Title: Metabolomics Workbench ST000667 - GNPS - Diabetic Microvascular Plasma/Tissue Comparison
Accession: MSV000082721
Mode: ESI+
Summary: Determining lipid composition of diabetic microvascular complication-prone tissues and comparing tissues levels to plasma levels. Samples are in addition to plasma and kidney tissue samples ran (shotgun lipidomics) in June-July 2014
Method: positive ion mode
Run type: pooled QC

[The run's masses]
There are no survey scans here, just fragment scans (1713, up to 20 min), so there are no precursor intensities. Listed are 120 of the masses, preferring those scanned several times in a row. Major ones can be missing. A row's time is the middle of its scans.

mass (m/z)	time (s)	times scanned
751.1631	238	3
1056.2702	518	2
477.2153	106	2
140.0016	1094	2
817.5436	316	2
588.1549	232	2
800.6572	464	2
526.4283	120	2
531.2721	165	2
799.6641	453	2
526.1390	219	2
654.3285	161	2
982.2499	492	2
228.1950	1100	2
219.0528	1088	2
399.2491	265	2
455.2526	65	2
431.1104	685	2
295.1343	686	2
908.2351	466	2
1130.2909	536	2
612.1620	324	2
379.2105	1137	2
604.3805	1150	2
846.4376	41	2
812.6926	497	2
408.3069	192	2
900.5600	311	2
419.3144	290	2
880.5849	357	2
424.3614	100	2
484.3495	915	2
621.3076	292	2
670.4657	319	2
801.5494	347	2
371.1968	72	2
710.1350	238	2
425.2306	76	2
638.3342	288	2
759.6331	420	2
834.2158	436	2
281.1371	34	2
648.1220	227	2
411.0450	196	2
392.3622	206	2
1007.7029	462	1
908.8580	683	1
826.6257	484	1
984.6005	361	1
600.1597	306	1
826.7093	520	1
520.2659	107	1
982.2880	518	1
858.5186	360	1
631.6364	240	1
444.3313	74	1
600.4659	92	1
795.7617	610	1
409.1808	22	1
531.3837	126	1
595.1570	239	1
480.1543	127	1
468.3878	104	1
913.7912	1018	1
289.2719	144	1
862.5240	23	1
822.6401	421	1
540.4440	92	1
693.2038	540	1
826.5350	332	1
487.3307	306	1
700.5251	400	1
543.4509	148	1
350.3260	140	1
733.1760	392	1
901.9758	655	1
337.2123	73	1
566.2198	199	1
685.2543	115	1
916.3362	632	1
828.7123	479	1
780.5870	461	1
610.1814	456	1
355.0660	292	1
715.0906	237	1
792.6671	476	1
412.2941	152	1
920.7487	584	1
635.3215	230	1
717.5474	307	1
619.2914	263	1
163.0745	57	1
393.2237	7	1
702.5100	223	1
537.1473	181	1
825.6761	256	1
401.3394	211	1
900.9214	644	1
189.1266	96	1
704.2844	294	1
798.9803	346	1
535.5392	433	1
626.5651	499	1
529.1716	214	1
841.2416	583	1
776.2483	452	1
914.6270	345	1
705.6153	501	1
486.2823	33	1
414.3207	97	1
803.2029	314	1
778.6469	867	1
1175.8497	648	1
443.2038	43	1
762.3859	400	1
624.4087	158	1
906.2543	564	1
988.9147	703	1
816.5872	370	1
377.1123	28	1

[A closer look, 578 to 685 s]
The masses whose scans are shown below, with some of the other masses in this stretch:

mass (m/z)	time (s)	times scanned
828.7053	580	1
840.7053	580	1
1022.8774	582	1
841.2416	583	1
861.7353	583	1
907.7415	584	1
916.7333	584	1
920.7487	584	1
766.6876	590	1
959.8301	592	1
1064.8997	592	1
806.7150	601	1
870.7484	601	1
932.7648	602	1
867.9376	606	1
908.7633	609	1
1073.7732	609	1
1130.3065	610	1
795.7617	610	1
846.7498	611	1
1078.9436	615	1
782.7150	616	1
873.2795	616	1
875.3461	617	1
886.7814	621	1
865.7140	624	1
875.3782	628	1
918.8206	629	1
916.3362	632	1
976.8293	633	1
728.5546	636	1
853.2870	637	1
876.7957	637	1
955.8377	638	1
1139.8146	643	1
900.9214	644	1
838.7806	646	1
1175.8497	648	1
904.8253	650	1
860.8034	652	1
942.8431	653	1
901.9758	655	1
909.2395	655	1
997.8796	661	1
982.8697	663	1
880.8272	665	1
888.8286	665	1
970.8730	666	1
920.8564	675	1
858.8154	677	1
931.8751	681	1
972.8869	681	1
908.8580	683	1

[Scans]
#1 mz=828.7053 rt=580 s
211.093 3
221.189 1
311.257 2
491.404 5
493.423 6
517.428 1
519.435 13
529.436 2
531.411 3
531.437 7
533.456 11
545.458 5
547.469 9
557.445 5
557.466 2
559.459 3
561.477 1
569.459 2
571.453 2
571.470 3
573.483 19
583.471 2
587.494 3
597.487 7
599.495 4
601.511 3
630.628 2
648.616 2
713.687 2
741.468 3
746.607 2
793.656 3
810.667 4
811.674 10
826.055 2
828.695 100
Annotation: The ion is C52H94NO6+. Estimated probability 0.95.
Assigned peaks: 810.667 C52H90O6+• | 597.487 C39H65O4+ | 587.494 C37H65NO4+• | 583.471 C38H63O4+ | 571.470 C37H63O4+ | 569.459 C37H61O4+ | 559.459 C35H61NO4+• | 557.445 C35H59NO4+• | 547.469 C35H63O4+ | 545.458 C35H61O4+ | 533.456 C34H61O4+ | 531.437 C34H59O4+ | 493.423 C31H57O4+ | 311.257 C19H35O3+ | 221.189 C15H25O+

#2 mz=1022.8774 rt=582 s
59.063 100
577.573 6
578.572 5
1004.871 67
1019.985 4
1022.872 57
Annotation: The ion is C62H118NO9+. The selected precursor is its M+2 isotope peak.

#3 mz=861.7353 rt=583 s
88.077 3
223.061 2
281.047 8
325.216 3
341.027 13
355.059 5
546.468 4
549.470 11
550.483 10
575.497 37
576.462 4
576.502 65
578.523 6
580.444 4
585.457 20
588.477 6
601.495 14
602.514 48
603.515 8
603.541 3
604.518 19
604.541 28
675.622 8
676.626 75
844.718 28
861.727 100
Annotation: Ion formula probably C53H98NO7+. The selected precursor is its M+1 isotope peak. Estimated probability 0.74.

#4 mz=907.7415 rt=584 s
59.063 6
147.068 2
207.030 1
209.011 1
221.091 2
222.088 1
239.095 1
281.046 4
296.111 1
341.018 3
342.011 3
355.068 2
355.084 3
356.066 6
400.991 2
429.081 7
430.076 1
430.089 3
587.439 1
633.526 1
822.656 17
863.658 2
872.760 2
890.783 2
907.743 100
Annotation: Ion formula probably C57H99N2O6+. Another ion of the same compound would help confirm this.

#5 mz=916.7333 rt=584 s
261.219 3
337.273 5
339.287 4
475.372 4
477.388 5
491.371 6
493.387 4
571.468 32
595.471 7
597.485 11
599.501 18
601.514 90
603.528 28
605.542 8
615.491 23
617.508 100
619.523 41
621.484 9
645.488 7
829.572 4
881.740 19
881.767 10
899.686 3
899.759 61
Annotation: The ion is C59H98NO6+. This scan alone may not settle the call.

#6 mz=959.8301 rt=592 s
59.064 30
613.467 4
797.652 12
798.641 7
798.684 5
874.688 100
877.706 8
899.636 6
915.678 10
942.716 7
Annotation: Ion formula probably C59H111N2O7+. Another ion of the same compound would help confirm this.

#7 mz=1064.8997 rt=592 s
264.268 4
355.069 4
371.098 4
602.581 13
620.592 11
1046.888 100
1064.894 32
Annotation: Ion formula probably C64H122NO10+. Another ion of the same compound would help confirm this.

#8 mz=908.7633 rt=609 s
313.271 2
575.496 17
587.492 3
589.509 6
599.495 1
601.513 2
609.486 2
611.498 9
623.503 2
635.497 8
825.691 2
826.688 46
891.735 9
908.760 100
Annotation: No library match. No formula scored well.

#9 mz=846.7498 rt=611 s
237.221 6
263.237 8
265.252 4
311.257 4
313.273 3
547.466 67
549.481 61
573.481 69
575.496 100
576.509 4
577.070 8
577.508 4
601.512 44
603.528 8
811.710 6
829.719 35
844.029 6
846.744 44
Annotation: The ion is C53H100NO6+. This scan alone may not settle the call.

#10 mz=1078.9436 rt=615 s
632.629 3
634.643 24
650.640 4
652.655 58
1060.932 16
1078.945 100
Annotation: Ion formula probably C66H126NO9+. The selected precursor is its M+2 isotope peak. Estimated probability 0.76.

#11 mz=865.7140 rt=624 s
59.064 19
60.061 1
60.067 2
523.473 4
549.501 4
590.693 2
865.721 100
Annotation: Ion formula probably C54H98NaO6+. Another ion of the same compound would help confirm this.

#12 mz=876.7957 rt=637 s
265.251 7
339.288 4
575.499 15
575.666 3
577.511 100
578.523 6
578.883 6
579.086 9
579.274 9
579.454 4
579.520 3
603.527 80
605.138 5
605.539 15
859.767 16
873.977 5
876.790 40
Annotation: The ion is C55H106NO6+. This scan alone may not settle the call.

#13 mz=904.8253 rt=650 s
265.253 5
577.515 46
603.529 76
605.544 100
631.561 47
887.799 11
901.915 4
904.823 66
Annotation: Ion formula probably C57H108NO6+. The selected precursor is its M+2 isotope peak.

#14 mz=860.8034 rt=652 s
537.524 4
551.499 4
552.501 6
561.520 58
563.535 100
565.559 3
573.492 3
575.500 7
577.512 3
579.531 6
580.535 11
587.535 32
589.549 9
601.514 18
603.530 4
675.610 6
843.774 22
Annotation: Ion formula probably C55H106NO5+. This scan alone may not settle the call.

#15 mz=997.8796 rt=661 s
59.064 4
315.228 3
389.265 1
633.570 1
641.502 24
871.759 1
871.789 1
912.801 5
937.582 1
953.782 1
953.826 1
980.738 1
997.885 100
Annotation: Ion formula probably C63H117N2O6+. Another ion of the same compound would help confirm this. Estimated probability 0.53.
Assigned peaks: 997.885 precursor | 912.801 C58H106NO6+ (C5H11N lost) | 641.502 C40H67NO5+• | 315.228 C16H31N2O4+

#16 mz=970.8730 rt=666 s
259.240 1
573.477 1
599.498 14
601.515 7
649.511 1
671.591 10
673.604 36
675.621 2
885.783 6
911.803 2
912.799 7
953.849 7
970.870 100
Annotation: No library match. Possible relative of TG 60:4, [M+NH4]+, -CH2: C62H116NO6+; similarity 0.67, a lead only. No formula scored well. Mass differences fit NH3 to 953.849.

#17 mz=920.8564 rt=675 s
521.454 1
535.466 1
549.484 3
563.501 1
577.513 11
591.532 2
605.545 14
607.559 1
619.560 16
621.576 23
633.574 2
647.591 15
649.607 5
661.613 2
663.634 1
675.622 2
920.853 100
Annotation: Ion formula probably C58H112NO6+. The selected precursor is its M+2 isotope peak.

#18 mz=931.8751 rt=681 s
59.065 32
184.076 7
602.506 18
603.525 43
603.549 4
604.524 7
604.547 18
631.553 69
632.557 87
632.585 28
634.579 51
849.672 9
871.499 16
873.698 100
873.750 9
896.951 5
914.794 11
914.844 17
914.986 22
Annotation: Ion formula probably C59H115N2O5+. Another ion of the same compound would help confirm this. Estimated probability 0.74.
Assigned peaks: 634.579 C40H76NO4+ | 632.585 C40H76N2O3+• | 632.557 C40H74NO4+ | 631.553 C40H73NO4+• | 603.549 C38H71N2O3+ | 603.525 C38H69NO4+• | 184.076 C12H10NO+

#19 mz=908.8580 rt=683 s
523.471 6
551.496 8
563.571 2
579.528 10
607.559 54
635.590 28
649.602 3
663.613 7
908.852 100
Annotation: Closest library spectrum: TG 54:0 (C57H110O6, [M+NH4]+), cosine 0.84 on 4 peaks; too weak to name it. No formula scored well.

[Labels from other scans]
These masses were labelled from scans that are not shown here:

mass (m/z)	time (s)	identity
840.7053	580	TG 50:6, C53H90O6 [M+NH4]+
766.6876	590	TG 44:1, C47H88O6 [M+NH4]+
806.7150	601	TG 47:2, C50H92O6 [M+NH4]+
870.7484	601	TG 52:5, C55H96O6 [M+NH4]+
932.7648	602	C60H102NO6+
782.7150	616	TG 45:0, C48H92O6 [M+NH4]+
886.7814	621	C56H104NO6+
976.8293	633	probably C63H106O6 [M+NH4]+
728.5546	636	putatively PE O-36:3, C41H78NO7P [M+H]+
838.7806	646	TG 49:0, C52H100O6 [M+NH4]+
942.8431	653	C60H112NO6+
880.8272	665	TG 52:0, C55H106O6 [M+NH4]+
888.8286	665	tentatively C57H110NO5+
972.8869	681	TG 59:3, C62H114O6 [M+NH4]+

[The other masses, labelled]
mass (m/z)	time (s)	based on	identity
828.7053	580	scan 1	C52H94NO6+
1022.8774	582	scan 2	perhaps an isotope peak of C62H118NO9+
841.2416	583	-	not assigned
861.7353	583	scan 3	perhaps an isotope peak of C53H98NO7+
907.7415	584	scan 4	tentatively C57H99N2O6+
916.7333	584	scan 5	probably C59H98NO6+
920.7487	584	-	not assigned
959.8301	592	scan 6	tentatively C59H111N2O7+
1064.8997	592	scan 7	tentatively C64H122NO10+
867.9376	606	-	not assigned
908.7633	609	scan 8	not assigned
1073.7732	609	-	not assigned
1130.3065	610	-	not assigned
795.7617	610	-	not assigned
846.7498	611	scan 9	probably C53H100NO6+
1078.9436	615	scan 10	perhaps an isotope peak of C66H126NO9+
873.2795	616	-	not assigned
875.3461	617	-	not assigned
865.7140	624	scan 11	tentatively C54H98NaO6+
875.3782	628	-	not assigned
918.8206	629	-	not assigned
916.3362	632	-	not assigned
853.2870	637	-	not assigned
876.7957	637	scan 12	probably C55H106NO6+
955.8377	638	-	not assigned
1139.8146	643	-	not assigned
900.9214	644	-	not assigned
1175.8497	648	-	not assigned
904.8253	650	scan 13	perhaps an isotope peak of C57H108NO6+
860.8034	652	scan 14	tentatively C55H106NO5+
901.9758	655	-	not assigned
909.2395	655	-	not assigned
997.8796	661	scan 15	tentatively C63H117N2O6+
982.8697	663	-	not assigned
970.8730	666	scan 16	not assigned
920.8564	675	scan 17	perhaps an isotope peak of C58H112NO6+
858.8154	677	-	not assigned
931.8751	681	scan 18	tentatively C59H115N2O5+
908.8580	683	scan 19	not assigned